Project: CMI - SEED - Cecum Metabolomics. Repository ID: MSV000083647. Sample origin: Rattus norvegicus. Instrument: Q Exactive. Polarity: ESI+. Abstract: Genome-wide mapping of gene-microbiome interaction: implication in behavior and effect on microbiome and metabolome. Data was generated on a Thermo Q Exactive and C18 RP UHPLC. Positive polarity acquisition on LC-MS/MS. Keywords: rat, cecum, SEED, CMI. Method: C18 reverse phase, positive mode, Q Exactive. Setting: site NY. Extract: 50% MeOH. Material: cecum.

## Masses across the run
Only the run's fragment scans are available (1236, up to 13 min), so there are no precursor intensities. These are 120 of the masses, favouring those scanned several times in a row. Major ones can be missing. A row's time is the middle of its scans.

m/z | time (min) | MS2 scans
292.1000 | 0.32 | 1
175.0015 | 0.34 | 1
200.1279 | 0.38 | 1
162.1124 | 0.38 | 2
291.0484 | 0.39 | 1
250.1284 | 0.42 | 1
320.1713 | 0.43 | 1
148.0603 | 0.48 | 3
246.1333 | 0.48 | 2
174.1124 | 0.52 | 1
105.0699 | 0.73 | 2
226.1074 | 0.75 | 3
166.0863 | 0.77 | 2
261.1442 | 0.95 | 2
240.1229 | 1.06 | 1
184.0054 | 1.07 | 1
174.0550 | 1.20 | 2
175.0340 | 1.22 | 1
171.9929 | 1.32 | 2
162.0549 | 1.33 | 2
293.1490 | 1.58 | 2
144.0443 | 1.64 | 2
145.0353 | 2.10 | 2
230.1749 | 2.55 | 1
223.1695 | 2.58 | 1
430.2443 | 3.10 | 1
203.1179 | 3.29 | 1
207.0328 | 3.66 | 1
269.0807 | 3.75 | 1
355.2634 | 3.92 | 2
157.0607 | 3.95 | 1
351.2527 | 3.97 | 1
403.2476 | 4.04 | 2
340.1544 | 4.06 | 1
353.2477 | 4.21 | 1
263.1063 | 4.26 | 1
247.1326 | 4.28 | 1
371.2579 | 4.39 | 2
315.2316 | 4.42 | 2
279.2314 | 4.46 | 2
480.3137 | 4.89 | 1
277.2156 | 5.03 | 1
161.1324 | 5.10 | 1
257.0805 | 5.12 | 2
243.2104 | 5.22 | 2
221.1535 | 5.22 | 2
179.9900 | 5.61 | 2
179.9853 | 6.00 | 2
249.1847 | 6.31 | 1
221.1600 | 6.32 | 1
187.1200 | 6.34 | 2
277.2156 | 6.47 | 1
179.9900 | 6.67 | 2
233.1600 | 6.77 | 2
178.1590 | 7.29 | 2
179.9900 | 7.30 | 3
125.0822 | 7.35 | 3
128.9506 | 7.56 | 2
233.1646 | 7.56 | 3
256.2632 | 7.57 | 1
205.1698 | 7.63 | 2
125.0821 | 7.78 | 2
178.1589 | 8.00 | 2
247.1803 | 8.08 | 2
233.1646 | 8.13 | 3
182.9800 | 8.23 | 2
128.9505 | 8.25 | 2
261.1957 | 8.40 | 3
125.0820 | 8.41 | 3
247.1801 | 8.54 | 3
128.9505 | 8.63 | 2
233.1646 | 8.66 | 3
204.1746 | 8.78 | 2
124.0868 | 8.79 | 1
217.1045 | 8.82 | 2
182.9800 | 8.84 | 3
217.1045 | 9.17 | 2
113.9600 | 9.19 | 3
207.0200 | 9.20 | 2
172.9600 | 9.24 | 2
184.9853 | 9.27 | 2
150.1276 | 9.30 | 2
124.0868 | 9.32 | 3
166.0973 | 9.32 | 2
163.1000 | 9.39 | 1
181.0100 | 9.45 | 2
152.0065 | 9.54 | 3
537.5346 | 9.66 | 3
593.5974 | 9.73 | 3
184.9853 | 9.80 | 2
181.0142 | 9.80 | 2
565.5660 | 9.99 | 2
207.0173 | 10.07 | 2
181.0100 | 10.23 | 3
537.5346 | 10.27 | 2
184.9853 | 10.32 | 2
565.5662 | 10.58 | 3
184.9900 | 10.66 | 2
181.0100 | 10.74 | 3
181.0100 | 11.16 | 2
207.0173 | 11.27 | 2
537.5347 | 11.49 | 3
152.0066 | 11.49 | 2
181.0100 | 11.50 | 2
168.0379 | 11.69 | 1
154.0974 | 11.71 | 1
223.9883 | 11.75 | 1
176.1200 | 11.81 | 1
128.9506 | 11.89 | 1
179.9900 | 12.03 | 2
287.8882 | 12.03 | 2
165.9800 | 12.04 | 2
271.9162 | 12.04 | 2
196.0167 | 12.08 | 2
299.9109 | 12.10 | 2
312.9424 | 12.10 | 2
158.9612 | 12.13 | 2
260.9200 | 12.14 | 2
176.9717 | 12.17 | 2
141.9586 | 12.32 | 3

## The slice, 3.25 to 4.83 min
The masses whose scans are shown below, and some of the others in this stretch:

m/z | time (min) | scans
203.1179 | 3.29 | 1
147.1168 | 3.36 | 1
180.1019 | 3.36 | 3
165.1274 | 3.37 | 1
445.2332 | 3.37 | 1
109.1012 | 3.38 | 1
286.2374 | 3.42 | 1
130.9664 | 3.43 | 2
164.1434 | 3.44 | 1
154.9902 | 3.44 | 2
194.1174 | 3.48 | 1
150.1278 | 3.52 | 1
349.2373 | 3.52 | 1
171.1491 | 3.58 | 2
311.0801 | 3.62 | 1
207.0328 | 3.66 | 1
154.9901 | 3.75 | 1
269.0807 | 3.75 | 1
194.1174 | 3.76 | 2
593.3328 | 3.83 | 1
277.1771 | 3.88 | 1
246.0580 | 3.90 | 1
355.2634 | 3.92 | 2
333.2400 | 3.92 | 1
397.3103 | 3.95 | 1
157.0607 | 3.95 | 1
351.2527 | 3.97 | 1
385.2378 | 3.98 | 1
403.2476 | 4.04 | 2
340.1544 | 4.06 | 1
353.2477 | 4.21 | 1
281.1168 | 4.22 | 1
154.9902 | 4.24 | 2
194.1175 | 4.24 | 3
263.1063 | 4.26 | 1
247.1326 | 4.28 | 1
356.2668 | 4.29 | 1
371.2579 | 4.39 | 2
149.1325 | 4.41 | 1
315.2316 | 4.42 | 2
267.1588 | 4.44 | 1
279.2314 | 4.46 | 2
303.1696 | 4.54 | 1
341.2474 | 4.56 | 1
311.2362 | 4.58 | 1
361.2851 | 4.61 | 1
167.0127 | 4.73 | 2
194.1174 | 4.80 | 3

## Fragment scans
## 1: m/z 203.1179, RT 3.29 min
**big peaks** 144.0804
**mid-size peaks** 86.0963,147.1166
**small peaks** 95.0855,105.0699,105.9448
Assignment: Likely formula C12H14N2O ([M+H]+, ion C12H15N2O+). Class: Indoles and derivatives.
Ranked candidates for C12H14N2O [M+H]+: 36% N-Acetyltryptamine, CC(=O)NCCc1c[nH]c2ccccc12; 64% not listed
Peaks: 147.1166 = C11H15+ (loss of CN2O); 144.0804 = C10H10N+ (loss of C2H5NO); 105.0699 = C8H9+ (loss of C4H6N2O); 95.0855 = C7H11+

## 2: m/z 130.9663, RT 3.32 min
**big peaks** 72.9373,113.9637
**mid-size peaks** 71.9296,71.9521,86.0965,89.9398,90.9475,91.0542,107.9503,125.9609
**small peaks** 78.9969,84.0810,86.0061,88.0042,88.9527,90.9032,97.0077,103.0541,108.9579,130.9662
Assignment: Likely inorganic or metal-containing ion.

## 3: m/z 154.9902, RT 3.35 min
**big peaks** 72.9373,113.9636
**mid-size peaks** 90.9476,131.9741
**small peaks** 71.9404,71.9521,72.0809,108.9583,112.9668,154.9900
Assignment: Likely inorganic or metal-containing ion.

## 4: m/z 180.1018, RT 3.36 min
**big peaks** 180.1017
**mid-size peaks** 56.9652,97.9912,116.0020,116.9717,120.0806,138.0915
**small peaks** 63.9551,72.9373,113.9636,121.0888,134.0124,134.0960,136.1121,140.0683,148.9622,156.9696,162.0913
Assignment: Composition C10H14NO2+; not identified further.

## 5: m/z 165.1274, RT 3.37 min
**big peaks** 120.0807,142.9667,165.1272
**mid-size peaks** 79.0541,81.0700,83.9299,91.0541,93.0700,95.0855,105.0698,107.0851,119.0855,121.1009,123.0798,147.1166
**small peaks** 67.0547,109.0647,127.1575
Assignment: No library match. No confident formula. Precursor loses H2O to 147.1166, C3H6 to 123.0798, C2H6O to 119.0855. Fragments with one fitting formula: 147.1166 C11H15+, 121.1009 C9H13+, 120.0807 C8H10N+, 119.0855 C9H11+, 109.0647 C7H9O+, 107.0851 C8H11+, 105.0698 C8H9+, 95.0855 C7H11+, 93.0700 C7H9+, 91.0541 C7H7+, 81.0700 C6H9+, 79.0541 C6H7+, 67.0547 C5H7+.

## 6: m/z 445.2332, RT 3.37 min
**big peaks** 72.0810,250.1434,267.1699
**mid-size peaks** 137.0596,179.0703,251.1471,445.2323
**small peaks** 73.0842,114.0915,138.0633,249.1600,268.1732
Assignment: [M+H]+ of C24H32N2O6; best candidate, uncertain: JBIR-94, COc1cc(CCC(=O)NCCCCNC(=O)CCc2ccc(O)c(OC)c2)ccc1O.
Ranked candidates for C24H32N2O6 [M+H]+: 70% JBIR-94, COc1cc(CCC(=O)NCCCCNC(=O)CCc2ccc(O)c(OC)c2)ccc1O; 30% not listed
Peaks: 445.2323 = C24H33N2O6+ precursor; 267.1699 = C14H23N2O3+; 250.1434 = C14H20NO3+; 249.1600 = C14H21N2O2+; 179.0703 = C10H11O3+; 137.0596 = C8H9O2+; 72.0810 = C4H10N+

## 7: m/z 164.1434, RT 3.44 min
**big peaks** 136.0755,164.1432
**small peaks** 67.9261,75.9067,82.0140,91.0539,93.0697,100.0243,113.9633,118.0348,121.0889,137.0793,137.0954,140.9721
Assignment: Composition C11H18N+; not identified further.

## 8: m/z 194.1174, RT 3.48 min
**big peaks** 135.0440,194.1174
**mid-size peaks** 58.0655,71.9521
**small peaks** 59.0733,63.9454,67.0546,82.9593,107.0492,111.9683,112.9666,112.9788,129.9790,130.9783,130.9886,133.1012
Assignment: Likely formula C11H16NO2 ([M]+, ion C11H16NO2+).
Ranked candidates for C11H16NO2 [M]+: 48% (4-carboxyphenyl)methyl-trimethylazanium, C[N+](C)(C)Cc1ccc(C(=O)O)cc1; 3% (3-carboxyphenyl)methyl-trimethylazanium, C[N+](C)(C)Cc1cccc(C(=O)O)c1; 49% not listed
Peaks: 194.1174 = C11H16NO2+ precursor; 135.0440 = C8H7O2+ (loss of C3H9N); 133.1012 = C10H13+ (loss of CH3NO2); 58.0655 = C3H8N+

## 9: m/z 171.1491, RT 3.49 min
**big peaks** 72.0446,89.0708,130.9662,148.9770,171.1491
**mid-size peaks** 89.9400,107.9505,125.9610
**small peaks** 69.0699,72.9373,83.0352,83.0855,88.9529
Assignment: Tentative composition C9H19N2O+. Much of the strong signal is not assigned to this ion.

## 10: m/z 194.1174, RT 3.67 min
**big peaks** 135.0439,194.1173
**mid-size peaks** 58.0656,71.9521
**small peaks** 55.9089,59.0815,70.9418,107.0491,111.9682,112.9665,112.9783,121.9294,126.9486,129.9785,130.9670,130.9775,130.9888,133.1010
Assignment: Likely formula C11H16NO2 ([M]+, ion C11H16NO2+).
Ranked candidates for C11H16NO2 [M]+: 48% (4-carboxyphenyl)methyl-trimethylazanium, C[N+](C)(C)Cc1ccc(C(=O)O)cc1; 3% (3-carboxyphenyl)methyl-trimethylazanium, C[N+](C)(C)Cc1cccc(C(=O)O)c1; 49% not listed
Peaks: 194.1173 = C11H16NO2+ precursor; 135.0439 = C8H7O2+ (loss of C3H9N); 58.0656 = C3H8N+

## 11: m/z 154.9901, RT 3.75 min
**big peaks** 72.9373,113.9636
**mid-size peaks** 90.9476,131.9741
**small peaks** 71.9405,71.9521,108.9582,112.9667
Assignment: Likely inorganic or metal-containing ion.

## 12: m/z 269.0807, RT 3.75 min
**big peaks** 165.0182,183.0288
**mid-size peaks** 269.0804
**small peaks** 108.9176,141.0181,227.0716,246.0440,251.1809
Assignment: Tentative composition C16H13O4+.
Ranked candidates: 7% 8-phenyl-7,8-dihydro-[1,3]dioxolo[4,5-h]chromen-6-one, O=C1CC(c2ccccc2)Oc2c1ccc1c2OCO1 as [M+H]+; 4% O=Cc1c(O)ccc2c1OC(c1ccccc1)CC2=O as [M+H]+ (in silico); 3% O=C1CC(c2ccccc2)Oc2c(CO)c(O)cc(O)c21 as [M+H-H2O]+ (in silico); 86% not listed
Peaks: 269.0804 = C16H13O4+ precursor; 165.0182 = C8H5O4+; 141.0181 = C6H5O4+

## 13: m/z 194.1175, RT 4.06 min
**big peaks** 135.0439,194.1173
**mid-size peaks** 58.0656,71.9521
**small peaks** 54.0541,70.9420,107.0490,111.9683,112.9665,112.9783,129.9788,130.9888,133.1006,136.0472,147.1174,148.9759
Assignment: Likely formula C11H16NO2 ([M]+, ion C11H16NO2+).
Ranked candidates for C11H16NO2 [M]+: 48% (4-carboxyphenyl)methyl-trimethylazanium, C[N+](C)(C)Cc1ccc(C(=O)O)cc1; 3% (3-carboxyphenyl)methyl-trimethylazanium, C[N+](C)(C)Cc1cccc(C(=O)O)c1; 49% not listed
Peaks: 194.1173 = C11H16NO2+ precursor; 135.0439 = C8H7O2+ (loss of C3H9N); 58.0656 = C3H8N+

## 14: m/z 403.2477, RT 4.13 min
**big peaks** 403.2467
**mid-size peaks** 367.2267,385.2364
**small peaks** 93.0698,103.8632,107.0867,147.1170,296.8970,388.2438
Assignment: Likely Gamabufotalin, CC12CCC(O)CC1CCC1C2C(O)CC2(C)C(c3ccc(=O)oc3)CCC12O or a close isomer (C24H34O5, [M+H]+). Class: Steroids and steroid derivatives.
Ranked candidates for C24H34O5 [M+H]+: 25% Gamabufotalin, CC12CCC(O)CC1CCC1C2C(O)CC2(C)C(c3ccc(=O)oc3)CCC12O; 21% Telocinobufagin, CC12CCC(O)CC1(O)CCC1C2CCC2(C)C(c3ccc(=O)oc3)CCC12O; 8% Bufogenin B, CC12CCC(O)CC1CCC1C2CCC2(C)C(c3ccc(=O)oc3)C(O)CC12O; 8% Dehydrocholic acid, CC(CCC(=O)O)C1CCC2C3C(=O)CC4CC(=O)CCC4(C)C3CC(=O)C12C; 6% 12alpha-hydroxybufalin, CC12CCC(O)CC1CCC1C2CC(O)C2(C)C(c3ccc(=O)oc3)CCC12O; 32% not listed
Peaks: 403.2467 = C24H35O5+ precursor; 385.2364 = C24H33O4+ (loss of H2O); 367.2267 = C24H31O3+ (loss of 2 H2O); 147.1170 = C11H15+; 93.0698 = C7H9+

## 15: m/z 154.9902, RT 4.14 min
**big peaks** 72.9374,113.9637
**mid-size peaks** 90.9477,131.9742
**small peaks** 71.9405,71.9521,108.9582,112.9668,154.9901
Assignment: Likely inorganic or metal-containing ion.

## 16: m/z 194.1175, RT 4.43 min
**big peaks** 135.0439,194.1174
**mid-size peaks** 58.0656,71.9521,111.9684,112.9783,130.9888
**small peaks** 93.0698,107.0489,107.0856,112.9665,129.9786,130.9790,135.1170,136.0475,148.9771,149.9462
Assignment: Likely formula C11H16NO2 ([M]+, ion C11H16NO2+).
Ranked candidates for C11H16NO2 [M]+: 48% (4-carboxyphenyl)methyl-trimethylazanium, C[N+](C)(C)Cc1ccc(C(=O)O)cc1; 3% (3-carboxyphenyl)methyl-trimethylazanium, C[N+](C)(C)Cc1cccc(C(=O)O)c1; 49% not listed
Peaks: 194.1174 = C11H16NO2+ precursor; 135.0439 = C8H7O2+ (loss of C3H9N); 58.0656 = C3H8N+

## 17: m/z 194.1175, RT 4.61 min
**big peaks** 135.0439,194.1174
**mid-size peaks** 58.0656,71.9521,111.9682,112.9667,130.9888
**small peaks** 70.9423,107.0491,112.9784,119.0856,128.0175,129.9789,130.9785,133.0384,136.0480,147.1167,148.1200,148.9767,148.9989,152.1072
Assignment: Likely formula C11H16NO2 ([M]+, ion C11H16NO2+).
Ranked candidates for C11H16NO2 [M]+: 48% (4-carboxyphenyl)methyl-trimethylazanium, C[N+](C)(C)Cc1ccc(C(=O)O)cc1; 3% (3-carboxyphenyl)methyl-trimethylazanium, C[N+](C)(C)Cc1cccc(C(=O)O)c1; 49% not listed
Peaks: 194.1174 = C11H16NO2+ precursor; 135.0439 = C8H7O2+ (loss of C3H9N); 119.0856 = C9H11+ (loss of C2H5NO2); 58.0656 = C3H8N+

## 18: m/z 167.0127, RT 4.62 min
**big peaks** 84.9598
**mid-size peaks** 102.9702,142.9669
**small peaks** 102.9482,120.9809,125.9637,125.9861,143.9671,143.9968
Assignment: Likely inorganic or metal-containing ion.

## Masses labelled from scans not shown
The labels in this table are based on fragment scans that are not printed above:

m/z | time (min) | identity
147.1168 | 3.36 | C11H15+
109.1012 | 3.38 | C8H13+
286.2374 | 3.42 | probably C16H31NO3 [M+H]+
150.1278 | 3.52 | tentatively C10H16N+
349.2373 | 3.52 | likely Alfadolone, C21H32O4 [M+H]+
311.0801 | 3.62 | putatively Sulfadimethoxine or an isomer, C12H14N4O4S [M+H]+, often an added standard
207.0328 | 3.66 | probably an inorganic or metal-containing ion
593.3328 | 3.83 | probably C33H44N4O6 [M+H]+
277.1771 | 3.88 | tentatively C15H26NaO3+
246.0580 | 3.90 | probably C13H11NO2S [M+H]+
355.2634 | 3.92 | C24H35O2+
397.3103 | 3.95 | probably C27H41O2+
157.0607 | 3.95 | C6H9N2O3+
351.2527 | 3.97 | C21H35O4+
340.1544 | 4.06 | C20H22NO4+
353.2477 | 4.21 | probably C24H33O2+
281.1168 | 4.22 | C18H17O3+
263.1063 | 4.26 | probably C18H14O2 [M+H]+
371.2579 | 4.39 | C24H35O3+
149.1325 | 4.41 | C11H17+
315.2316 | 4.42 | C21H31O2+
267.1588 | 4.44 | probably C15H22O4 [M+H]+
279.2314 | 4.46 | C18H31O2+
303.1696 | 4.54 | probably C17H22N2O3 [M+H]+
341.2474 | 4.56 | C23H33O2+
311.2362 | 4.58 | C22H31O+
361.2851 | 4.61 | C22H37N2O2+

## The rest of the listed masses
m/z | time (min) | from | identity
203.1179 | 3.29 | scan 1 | probably C12H14N2O [M+H]+
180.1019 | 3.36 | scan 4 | probably C10H14NO2+
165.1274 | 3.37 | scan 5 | not assigned
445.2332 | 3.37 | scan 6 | tentatively JBIR-94, C24H32N2O6 [M+H]+
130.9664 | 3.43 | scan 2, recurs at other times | probably an inorganic or metal-containing ion (perhaps background, or a peak's tail)
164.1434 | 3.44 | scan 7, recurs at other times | probably C11H18N+ (perhaps background, or a peak's tail)
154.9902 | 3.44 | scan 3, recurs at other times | probably an inorganic or metal-containing ion (perhaps background, or a peak's tail)
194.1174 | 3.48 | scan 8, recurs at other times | probably C11H16NO2 [M]+ (perhaps background, or a peak's tail)
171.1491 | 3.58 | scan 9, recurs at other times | tentatively C9H19N2O+ (the spectrum may be mixed) (perhaps background, or a peak's tail)
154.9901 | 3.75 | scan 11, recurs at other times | probably an inorganic or metal-containing ion (perhaps background, or a peak's tail)
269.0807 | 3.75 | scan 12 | tentatively C16H13O4+
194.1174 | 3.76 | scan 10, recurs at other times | probably C11H16NO2 [M]+ (perhaps background, or a peak's tail)
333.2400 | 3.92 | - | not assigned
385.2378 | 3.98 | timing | probably [M+H-H2O]+ of the molecule that gives 403.2476 (likely Gamabufotalin or an isomer)
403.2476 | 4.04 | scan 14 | likely Gamabufotalin or an isomer, C24H34O5 [M+H]+
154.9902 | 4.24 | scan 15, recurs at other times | probably an inorganic or metal-containing ion (perhaps background, or a peak's tail)
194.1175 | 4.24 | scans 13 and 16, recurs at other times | probably C11H16NO2 [M]+ (perhaps background, or a peak's tail)
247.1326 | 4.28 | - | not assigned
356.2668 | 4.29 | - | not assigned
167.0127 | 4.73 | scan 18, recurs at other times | probably an inorganic or metal-containing ion (perhaps background, or a peak's tail)
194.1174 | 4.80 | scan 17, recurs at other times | probably C11H16NO2 [M]+ (perhaps background, or a peak's tail)

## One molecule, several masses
- At 4.04 min, 2 masses probably come from one molecule, likely Gamabufotalin or an isomer (C24H34O5): 403.2476 [M+H]+ and 385.2378 [M+H-H2O]+.